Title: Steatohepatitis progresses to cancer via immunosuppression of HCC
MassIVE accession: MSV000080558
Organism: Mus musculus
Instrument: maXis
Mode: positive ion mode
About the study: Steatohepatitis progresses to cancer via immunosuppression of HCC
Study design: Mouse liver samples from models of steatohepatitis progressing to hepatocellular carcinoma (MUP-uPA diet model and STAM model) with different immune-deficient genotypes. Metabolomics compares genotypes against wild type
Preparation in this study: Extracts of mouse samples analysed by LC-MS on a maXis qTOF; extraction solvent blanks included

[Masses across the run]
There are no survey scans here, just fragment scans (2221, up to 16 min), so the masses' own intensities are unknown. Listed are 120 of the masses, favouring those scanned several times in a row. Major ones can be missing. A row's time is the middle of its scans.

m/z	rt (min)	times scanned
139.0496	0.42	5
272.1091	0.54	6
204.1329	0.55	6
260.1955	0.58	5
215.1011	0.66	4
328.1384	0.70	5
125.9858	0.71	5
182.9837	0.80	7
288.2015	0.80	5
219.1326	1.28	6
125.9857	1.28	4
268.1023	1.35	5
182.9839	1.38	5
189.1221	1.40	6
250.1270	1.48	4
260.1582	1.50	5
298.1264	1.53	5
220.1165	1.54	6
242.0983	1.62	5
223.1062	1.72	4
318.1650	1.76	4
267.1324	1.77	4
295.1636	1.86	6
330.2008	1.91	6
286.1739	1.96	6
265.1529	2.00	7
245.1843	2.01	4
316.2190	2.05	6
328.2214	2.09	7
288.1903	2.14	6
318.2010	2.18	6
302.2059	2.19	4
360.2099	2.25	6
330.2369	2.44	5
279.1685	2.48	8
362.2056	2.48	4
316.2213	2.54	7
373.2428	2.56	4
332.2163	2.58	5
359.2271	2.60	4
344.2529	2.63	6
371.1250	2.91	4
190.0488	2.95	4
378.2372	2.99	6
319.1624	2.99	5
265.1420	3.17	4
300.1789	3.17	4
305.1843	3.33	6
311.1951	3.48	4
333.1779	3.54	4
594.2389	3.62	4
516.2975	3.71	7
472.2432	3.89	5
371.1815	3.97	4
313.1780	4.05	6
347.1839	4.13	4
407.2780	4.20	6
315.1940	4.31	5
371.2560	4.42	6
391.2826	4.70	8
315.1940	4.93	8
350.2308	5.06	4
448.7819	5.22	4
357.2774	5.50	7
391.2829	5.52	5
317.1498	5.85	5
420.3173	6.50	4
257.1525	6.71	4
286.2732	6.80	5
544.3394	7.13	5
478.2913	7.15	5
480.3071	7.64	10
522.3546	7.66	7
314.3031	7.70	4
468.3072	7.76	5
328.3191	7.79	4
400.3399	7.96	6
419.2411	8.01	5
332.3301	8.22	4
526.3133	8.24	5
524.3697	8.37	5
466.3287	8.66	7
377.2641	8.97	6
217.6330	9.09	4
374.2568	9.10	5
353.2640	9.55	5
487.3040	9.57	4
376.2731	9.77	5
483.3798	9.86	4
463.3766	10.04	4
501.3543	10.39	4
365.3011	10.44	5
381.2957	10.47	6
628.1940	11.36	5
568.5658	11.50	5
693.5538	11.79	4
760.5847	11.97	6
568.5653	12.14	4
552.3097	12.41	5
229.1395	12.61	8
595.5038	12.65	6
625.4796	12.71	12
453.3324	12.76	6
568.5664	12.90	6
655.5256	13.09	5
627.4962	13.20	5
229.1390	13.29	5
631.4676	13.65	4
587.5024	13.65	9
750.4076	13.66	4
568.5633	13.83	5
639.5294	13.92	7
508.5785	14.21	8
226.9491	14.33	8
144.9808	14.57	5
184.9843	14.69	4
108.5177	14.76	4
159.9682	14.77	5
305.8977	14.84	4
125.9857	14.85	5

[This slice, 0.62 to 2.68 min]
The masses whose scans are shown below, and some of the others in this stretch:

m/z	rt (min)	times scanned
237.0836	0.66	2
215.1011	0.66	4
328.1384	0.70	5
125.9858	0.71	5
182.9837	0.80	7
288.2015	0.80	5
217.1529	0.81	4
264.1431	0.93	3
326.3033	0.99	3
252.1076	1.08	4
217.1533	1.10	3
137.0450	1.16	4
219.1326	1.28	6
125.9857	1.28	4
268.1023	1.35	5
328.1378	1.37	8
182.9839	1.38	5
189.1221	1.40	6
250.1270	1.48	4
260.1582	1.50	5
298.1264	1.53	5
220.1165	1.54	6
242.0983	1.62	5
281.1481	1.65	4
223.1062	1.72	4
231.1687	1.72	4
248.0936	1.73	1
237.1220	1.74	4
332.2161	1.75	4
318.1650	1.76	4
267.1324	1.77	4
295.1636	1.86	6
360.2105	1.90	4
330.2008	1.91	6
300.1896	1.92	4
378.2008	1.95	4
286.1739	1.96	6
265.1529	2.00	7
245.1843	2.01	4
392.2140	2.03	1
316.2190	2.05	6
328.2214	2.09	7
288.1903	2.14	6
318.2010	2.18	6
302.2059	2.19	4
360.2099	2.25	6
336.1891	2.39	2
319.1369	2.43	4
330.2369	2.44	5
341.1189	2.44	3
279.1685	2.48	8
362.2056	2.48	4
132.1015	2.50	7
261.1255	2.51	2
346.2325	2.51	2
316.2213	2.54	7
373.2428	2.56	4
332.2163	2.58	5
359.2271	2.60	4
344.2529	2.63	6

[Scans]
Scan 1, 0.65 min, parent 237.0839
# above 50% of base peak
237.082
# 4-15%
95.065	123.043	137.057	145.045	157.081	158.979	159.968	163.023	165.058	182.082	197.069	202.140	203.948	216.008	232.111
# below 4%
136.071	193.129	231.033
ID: Tentative composition C9H14N2NaO4+. Another ion of the same compound would help confirm this.

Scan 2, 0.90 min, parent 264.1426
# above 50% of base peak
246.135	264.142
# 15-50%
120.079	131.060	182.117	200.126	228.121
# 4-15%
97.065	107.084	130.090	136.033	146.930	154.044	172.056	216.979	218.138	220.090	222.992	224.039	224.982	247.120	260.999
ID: Tentative composition C11H22NO6+. Confidence 0.59.
Peaks: m/z 264.142 C11H22NO6+ precursor; m/z 246.135 C11H20NO5+; m/z 228.121 C11H18NO4+; m/z 218.138 C10H20NO4+; m/z 200.126 C10H18NO3+; m/z 182.117 C10H16NO2+; m/z 120.079 C8H10N+; m/z 107.084 C8H11+; m/z 97.065 C6H9O+

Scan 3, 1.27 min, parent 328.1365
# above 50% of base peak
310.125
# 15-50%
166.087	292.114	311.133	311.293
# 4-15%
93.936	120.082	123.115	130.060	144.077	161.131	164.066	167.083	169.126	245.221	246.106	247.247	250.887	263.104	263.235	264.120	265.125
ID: Likely formula C15H21NO7 ([M+H]+, ion C15H22NO7+). This scan alone may not settle the call. Confidence 0.77.
Peaks: m/z 310.125 C15H20NO6+; m/z 166.087 C9H12NO2+; m/z 161.131 C12H17+; m/z 123.115 C9H15+; m/z 120.082 C8H10N+

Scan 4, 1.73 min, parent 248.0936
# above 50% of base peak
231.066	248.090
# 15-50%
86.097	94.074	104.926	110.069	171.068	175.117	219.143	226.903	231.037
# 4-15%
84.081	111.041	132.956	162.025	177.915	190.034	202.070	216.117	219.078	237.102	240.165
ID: Losses from the precursor: NH3 to 231.066. By mass alone: 86.097 C5H12N+, 84.081 C5H10N+.

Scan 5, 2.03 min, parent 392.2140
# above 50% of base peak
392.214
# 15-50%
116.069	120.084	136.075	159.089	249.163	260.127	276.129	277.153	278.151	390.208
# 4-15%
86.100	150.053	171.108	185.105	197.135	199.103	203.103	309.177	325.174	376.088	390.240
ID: Tentative composition C20H30N3O5+. This scan alone may not settle the call. Confidence 0.61.
Peaks: m/z 392.214 C20H30N3O5+ precursor; m/z 325.174 C16H25N2O5+; m/z 277.153 C15H21N2O3+; m/z 249.163 C19H21+; m/z 203.103 C8H15N2O4+; m/z 150.053 C8H8NO2+; m/z 136.075 C8H10NO+; m/z 116.069 C5H10NO2+
Structure candidates for C20H29N3O5 [M+H]+, most likely first: Leu-Tyr-Pro, CC(C)CC(N)C(=O)NC(Cc1ccc(O)cc1)C(=O)N1CCCC1C(=O)O (9%); Ile-Tyr-Pro, CCC(C)C(N)C(=O)NC(Cc1ccc(O)cc1)C(=O)N1CCCC1C(=O)O (5%); Tyr-Leu-Pro, CC(C)CC(NC(=O)C(N)Cc1ccc(O)cc1)C(=O)N1CCCC1C(=O)O (5%); Tyr-Ile-Pro, CCC(C)C(NC(=O)C(N)Cc1ccc(O)cc1)C(=O)N1CCCC1C(=O)O (3%); something else (78%)

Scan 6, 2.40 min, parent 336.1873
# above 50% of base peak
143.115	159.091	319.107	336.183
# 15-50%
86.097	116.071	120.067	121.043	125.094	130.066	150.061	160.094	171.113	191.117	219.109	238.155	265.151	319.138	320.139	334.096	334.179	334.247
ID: By mass alone: 116.071 C5H10NO2+, 86.097 C5H12N+.

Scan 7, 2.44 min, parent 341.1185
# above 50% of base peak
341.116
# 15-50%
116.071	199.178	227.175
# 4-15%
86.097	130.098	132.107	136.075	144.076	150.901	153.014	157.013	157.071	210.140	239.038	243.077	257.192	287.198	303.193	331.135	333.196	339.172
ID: By mass alone: 116.071 C5H10NO2+, 86.097 C5H12N+.

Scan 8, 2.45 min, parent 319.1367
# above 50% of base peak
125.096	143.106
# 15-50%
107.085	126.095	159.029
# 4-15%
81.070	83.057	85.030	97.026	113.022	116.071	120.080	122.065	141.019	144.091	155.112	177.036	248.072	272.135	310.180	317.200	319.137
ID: Tentative composition C14H23O8+. This scan alone may not settle the call. Confidence 0.85.
Peaks: m/z 319.137 C14H23O8+ precursor; m/z 159.029 C6H7O5+; m/z 143.106 C8H15O2+; m/z 141.019 C6H5O4+; m/z 125.096 C8H13O+; m/z 113.022 C5H5O3+; m/z 107.085 C8H11+; m/z 85.030 C4H5O2+; m/z 81.070 C6H9+

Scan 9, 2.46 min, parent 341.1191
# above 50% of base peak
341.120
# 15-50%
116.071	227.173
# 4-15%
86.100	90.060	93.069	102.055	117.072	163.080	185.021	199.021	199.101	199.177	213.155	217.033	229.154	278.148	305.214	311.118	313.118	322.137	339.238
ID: Tentative composition C14H22NaO8+. Another ion of the same compound would help confirm this.

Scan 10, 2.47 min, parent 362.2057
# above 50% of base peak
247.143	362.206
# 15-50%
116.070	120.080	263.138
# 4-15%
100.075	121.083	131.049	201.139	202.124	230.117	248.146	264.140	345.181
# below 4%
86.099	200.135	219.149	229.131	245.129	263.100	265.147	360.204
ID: [M+H]+ of C19H27N3O4; a weak lead is Val-Phe-Pro, CC(C)C(N)C(=O)NC(Cc1ccccc1)C(=O)N1CCCC1C(=O)O or something close to it. Confidence 0.51.
Peaks: m/z 362.206 C19H28N3O4+ precursor; m/z 345.181 C19H25N2O4+; m/z 263.138 C14H19N2O3+; m/z 247.143 C14H19N2O2+; m/z 230.117 C14H16NO2+; m/z 202.124 C13H16NO+; m/z 201.139 C13H17N2+; m/z 131.049 C9H7O+; m/z 120.080 C8H10N+; m/z 116.070 C5H10NO2+; m/z 100.075 C5H10NO+

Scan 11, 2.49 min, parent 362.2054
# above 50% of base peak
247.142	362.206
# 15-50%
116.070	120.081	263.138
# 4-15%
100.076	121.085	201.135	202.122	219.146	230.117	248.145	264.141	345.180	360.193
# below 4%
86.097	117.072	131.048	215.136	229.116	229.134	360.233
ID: [M+H]+ of C19H27N3O4; a weak lead is Val-Phe-Pro, CC(C)C(N)C(=O)NC(Cc1ccccc1)C(=O)N1CCCC1C(=O)O or something close to it. Confidence 0.52. Likely class: Carboxylic acids and derivatives.
Peaks: m/z 362.206 C19H28N3O4+ precursor; m/z 345.180 C19H25N2O4+; m/z 263.138 C14H19N2O3+; m/z 247.142 C14H19N2O2+; m/z 230.117 C14H16NO2+; m/z 229.134 C14H17N2O+; m/z 229.116 C10H17N2O4+; m/z 202.122 C13H16NO+; m/z 131.048 C9H7O+; m/z 120.081 C8H10N+; m/z 116.070 C5H10NO2+; m/z 100.076 C5H10NO+

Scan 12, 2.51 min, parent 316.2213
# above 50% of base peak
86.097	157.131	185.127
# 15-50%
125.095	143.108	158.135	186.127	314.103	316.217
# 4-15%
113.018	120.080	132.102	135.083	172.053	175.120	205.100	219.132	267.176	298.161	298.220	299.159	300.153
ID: Tentative composition C15H30N3O4+. This scan alone may not settle the call. Confidence 0.72.
Peaks: m/z 219.132 C9H19N2O4+; m/z 185.127 C9H17N2O2+; m/z 132.102 C6H14NO2+; m/z 125.095 C8H13O+; m/z 120.080 C8H10N+; m/z 86.097 C5H12N+
Structure candidates for C15H29N3O4 [M+H]+, most likely first: Leu-Ala-Leu, CC(C)CC(N)C(=O)NC(C)C(=O)NC(CC(C)C)C(=O)O (11%); Ala-Ile-Ile, CCC(C)C(NC(=O)C(NC(=O)C(C)N)C(C)CC)C(=O)O (3%); Ile-Ala-Ile, CCC(C)C(N)C(=O)NC(C)C(=O)NC(C(=O)O)C(C)CC (3%); something else (83%)

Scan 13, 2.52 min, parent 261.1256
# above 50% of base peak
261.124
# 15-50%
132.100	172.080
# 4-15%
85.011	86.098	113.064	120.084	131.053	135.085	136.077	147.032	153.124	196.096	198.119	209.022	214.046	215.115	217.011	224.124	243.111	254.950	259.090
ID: Tentative composition C11H21N2O3S+. This scan alone may not settle the call.

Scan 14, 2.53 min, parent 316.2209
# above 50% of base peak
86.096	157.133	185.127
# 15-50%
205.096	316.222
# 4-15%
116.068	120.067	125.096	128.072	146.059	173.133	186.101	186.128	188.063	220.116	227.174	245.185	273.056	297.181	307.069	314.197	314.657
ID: Likely formula C15H29N3O4 ([M+H]+, ion C15H30N3O4+). This scan alone may not settle the call. Confidence 0.70.
Peaks: m/z 316.222 C15H30N3O4+ precursor; m/z 245.185 C12H25N2O3+; m/z 227.174 C12H23N2O2+; m/z 185.127 C9H17N2O2+; m/z 173.133 C13H17+; m/z 157.133 C8H17N2O+; m/z 146.059 C9H8NO+; m/z 128.072 C6H10NO2+; m/z 125.096 C8H13O+; m/z 86.096 C5H12N+
Structure candidates for C15H29N3O4 [M+H]+, most likely first: Leu-Ala-Leu, CC(C)CC(N)C(=O)NC(C)C(=O)NC(CC(C)C)C(=O)O (11%); Ala-Ile-Ile, CCC(C)C(NC(=O)C(NC(=O)C(C)N)C(C)CC)C(=O)O (5%); Ala-Leu-Leu, CC(C)CC(NC(=O)C(CC(C)C)NC(=O)C(C)N)C(=O)O (4%); Ala-Ile-Leu, CCC(C)C(NC(=O)C(C)N)C(=O)NC(CC(C)C)C(=O)O (3%); Ala-Leu-Ile, CCC(C)C(NC(=O)C(CC(C)C)NC(=O)C(C)N)C(=O)O (3%); something else (74%)

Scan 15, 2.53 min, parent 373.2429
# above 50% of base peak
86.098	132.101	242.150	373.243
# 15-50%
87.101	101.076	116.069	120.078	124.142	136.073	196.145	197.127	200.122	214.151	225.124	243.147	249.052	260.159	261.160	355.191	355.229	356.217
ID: Tentative composition C17H33N4O5+. This scan alone may not settle the call. Confidence 0.85.
Peaks: m/z 373.243 C17H33N4O5+ precursor; m/z 356.217 C17H30N3O5+; m/z 261.160 C15H21N2O2+; m/z 260.159 C11H22N3O4+; m/z 242.150 C11H20N3O3+; m/z 225.124 C11H17N2O3+; m/z 197.127 C10H17N2O2+; m/z 196.145 C10H18N3O+; m/z 132.101 C6H14NO2+; m/z 120.078 C3H10N3O2+; m/z 86.098 C5H12N+
Structure candidates for C17H32N4O5 [M+H]+, most likely first: Leu-Gln-Leu, CC(C)CC(N)C(=O)NC(CCC(N)=O)C(=O)NC(CC(C)C)C(=O)O (5%); Ile-Gln-Ile, CCC(C)C(N)C(=O)NC(CCC(N)=O)C(=O)NC(C(=O)O)C(C)CC (5%); Gln-Ile-Leu, CCC(C)C(NC(=O)C(N)CCC(N)=O)C(=O)NC(CC(C)C)C(=O)O (4%); Leu-Gln-Ile, CCC(C)C(NC(=O)C(CCC(N)=O)NC(=O)C(N)CC(C)C)C(=O)O (4%); Ile-Gln-Leu, CCC(C)C(N)C(=O)NC(CCC(N)=O)C(=O)NC(CC(C)C)C(=O)O (4%); something else (78%)

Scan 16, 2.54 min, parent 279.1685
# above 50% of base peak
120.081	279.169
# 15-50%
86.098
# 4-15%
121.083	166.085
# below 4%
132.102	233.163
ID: [M+H]+ of C15H22N2O3; a weak lead is H-Phe-Leu-OH, CC(C)CC(NC(=O)C(N)Cc1ccccc1)C(=O)O or something close to it. Confidence 0.55. Likely class: Carboxylic acids and derivatives.
Peaks: m/z 279.169 C15H23N2O3+ precursor; m/z 166.085 C9H12NO2+; m/z 120.081 C8H10N+; m/z 86.098 C5H12N+

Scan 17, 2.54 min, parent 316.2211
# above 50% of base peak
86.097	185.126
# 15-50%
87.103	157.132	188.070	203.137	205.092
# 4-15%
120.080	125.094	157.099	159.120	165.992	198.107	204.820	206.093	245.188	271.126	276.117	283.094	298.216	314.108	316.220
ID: Tentative composition C15H30N3O4+. This scan alone may not settle the call.

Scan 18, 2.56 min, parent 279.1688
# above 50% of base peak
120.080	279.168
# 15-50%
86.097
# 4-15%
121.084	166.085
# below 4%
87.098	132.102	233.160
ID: [M+H]+ of C15H22N2O3; a weak lead is H-Phe-Leu-OH, CC(C)CC(NC(=O)C(N)Cc1ccccc1)C(=O)O or something close to it. Confidence 0.55. Likely class: Carboxylic acids and derivatives.
Peaks: m/z 279.168 C15H23N2O3+ precursor; m/z 166.085 C9H12NO2+; m/z 120.080 C8H10N+; m/z 86.097 C5H12N+

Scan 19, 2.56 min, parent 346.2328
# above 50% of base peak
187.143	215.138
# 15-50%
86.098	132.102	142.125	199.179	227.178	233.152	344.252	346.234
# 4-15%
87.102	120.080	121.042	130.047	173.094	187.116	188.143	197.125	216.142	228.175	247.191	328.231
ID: Likely formula C16H31N3O5 ([M+H]+, ion C16H32N3O5+). This scan alone may not settle the call. Confidence 0.90.
Peaks: m/z 346.234 C16H32N3O5+ precursor; m/z 247.191 C13H27O4+; m/z 227.178 C12H23N2O2+; m/z 215.138 C10H19N2O3+; m/z 199.179 C11H23N2O+; m/z 188.143 C13H18N+; m/z 187.143 C9H19N2O2+; m/z 132.102 C6H14NO2+; m/z 120.080 C8H10N+; m/z 86.098 C5H12N+

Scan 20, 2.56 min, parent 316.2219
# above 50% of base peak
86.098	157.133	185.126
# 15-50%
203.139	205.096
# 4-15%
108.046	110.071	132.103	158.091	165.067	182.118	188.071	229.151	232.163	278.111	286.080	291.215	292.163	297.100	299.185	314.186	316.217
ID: Likely formula C15H29N3O4 ([M+H]+, ion C15H30N3O4+). This scan alone may not settle the call. Confidence 0.74.
Peaks: m/z 203.139 C9H19N2O3+; m/z 182.118 C10H16NO2+; m/z 165.067 C8H9N2O2+; m/z 158.091 C6H12N3O2+; m/z 157.133 C8H17N2O+; m/z 132.103 C6H14NO2+; m/z 110.071 C5H8N3+; m/z 86.098 C5H12N+
Structure candidates for C15H29N3O4 [M+H]+, most likely first: Leu-Ala-Leu, CC(C)CC(N)C(=O)NC(C)C(=O)NC(CC(C)C)C(=O)O (11%); Ala-Ile-Ile, CCC(C)C(NC(=O)C(NC(=O)C(C)N)C(C)CC)C(=O)O (5%); Ala-Leu-Leu, CC(C)CC(NC(=O)C(CC(C)C)NC(=O)C(C)N)C(=O)O (4%); Ala-Ile-Leu, CCC(C)C(NC(=O)C(C)N)C(=O)NC(CC(C)C)C(=O)O (3%); Ala-Leu-Ile, CCC(C)C(NC(=O)C(CC(C)C)NC(=O)C(C)N)C(=O)O (3%); something else (74%)

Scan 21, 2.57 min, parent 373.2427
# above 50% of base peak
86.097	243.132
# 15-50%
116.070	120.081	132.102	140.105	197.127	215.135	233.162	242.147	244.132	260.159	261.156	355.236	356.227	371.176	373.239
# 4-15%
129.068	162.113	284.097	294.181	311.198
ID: Tentative composition C17H33N4O5+. This scan alone may not settle the call. Confidence 0.85.
Peaks: m/z 355.236 C17H31N4O4+; m/z 311.198 C16H27N2O4+; m/z 294.181 C15H24N3O3+; m/z 261.156 C10H21N4O4+; m/z 260.159 C11H22N3O4+; m/z 243.132 C11H19N2O4+; m/z 197.127 C10H17N2O2+; m/z 162.113 C7H16NO3+; m/z 132.102 C6H14NO2+; m/z 120.081 C8H10N+; m/z 116.070 C5H10NO2+; m/z 86.097 C5H12N+
Structure candidates for C17H32N4O5 [M+H]+, most likely first: Leu-Gln-Leu, CC(C)CC(N)C(=O)NC(CCC(N)=O)C(=O)NC(CC(C)C)C(=O)O (5%); Ile-Gln-Ile, CCC(C)C(N)C(=O)NC(CCC(N)=O)C(=O)NC(C(=O)O)C(C)CC (5%); Gln-Ile-Leu, CCC(C)C(NC(=O)C(N)CCC(N)=O)C(=O)NC(CC(C)C)C(=O)O (4%); Leu-Gln-Ile, CCC(C)C(NC(=O)C(CCC(N)=O)NC(=O)C(N)CC(C)C)C(=O)O (4%); Ile-Gln-Leu, CCC(C)C(N)C(=O)NC(CCC(N)=O)C(=O)NC(CC(C)C)C(=O)O (4%); something else (78%)

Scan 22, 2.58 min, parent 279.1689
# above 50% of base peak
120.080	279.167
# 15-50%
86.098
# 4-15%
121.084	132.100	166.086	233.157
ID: [M+H]+ of C15H22N2O3; a weak lead is H-Phe-Leu-OH, CC(C)CC(NC(=O)C(N)Cc1ccccc1)C(=O)O or something close to it. Confidence 0.54. Likely class: Carboxylic acids and derivatives.
Peaks: m/z 279.167 C15H23N2O3+ precursor; m/z 166.086 C9H12NO2+; m/z 132.100 C6H14NO2+; m/z 120.080 C8H10N+; m/z 86.098 C5H12N+

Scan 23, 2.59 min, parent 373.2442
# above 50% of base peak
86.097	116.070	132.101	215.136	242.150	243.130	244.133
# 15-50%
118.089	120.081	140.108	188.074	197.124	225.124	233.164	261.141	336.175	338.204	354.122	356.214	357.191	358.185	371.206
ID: Likely formula C17H32N4O5 ([M+H]+, ion C17H33N4O5+). Confidence 0.92. Likely class: Polypeptides. This scan alone may not settle the call.
Peaks: m/z 356.214 C17H30N3O5+; m/z 338.204 C17H28N3O4+; m/z 244.133 C15H18NO2+; m/z 242.150 C11H20N3O3+; m/z 233.164 C14H21N2O+; m/z 225.124 C11H17N2O3+; m/z 197.124 C5H17N4O4+; m/z 140.108 C8H14NO+; m/z 120.081 C8H10N+; m/z 116.070 C5H10NO2+; m/z 86.097 C5H12N+

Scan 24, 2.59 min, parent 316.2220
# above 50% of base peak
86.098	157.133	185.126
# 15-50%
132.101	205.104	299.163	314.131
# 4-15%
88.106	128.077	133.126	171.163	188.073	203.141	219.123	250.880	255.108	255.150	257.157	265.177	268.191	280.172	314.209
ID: Tentative composition C15H30N3O4+. This scan alone may not settle the call.

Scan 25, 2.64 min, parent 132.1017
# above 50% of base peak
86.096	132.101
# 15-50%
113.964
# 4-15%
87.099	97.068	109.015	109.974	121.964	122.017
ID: Likely formula C6H13NO2 ([M+H]+, ion C6H14NO2+). Confidence 0.92. Likely class: Carboxylic acids and derivatives. This scan alone may not settle the call.
Peaks: m/z 132.101 C6H14NO2+ precursor; m/z 86.096 C5H12N+
Structure candidates for C6H13NO2 [M+H]+, most likely first: Leucine, CC(C)CC(N)C(=O)O (41%); Isoleucine, CCC(C)C(N)C(=O)O (9%); something else (50%)

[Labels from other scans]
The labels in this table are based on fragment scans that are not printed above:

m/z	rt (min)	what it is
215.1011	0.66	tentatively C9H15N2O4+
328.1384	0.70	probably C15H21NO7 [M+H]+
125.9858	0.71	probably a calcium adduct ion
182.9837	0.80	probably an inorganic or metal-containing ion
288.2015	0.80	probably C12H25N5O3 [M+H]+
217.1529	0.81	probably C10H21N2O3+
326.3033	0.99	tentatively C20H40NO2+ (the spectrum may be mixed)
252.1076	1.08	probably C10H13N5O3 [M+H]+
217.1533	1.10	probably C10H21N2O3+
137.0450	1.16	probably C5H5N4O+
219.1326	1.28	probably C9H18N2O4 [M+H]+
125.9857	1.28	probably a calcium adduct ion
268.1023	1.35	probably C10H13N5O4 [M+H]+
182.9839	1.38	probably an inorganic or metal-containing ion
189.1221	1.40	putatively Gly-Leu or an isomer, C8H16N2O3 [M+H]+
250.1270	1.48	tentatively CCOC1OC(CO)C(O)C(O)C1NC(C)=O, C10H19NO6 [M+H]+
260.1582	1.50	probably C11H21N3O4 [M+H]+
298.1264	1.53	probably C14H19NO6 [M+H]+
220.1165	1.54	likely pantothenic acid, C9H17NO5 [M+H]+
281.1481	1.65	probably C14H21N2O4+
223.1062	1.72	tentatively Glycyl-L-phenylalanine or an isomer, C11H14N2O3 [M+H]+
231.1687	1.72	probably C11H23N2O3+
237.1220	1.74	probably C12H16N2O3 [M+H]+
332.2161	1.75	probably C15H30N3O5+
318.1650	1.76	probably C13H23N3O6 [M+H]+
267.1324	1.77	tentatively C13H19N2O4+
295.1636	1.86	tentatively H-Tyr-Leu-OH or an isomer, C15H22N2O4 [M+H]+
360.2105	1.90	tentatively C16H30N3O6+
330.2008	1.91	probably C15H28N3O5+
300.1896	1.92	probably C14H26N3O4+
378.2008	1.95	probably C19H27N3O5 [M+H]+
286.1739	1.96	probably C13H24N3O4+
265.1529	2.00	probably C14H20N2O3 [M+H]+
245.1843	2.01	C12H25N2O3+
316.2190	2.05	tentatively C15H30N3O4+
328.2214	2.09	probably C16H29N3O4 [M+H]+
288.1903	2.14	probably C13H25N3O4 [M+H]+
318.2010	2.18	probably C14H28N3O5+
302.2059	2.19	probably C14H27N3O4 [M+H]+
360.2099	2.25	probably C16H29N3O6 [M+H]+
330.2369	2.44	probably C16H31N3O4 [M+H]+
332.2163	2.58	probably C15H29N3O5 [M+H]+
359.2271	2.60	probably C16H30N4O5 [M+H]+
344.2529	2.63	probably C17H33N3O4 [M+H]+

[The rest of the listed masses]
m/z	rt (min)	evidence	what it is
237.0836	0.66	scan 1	tentatively C9H14N2NaO4+
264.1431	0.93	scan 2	tentatively C11H22NO6+
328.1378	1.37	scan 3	probably C15H21NO7 [M+H]+
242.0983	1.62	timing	probably [M+Na]+ of the molecule that gives 220.1165 (likely pantothenic acid)
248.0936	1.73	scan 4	unlabelled
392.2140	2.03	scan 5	tentatively C20H30N3O5+
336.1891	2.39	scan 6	unlabelled
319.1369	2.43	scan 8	tentatively C14H23O8+
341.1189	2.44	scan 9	tentatively C14H22NaO8+
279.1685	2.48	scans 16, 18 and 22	tentatively H-Phe-Leu-OH or an isomer, C15H22N2O3 [M+H]+
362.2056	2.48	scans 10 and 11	tentatively Val-Phe-Pro or an isomer, C19H27N3O4 [M+H]+
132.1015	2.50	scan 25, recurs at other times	probably C6H13NO2 [M+H]+ (perhaps background, or a peak's tail)
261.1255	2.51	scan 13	tentatively C11H21N2O3S+
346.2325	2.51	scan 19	probably C16H31N3O5 [M+H]+
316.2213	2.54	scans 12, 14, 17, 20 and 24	probably C15H29N3O4 [M+H]+
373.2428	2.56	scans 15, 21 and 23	probably C17H32N4O5 [M+H]+

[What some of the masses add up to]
- At 1.54 min, 2 masses probably come from one molecule, likely pantothenic acid (C9H17NO5): 220.1165 [M+H]+ and 242.0983 [M+Na]+.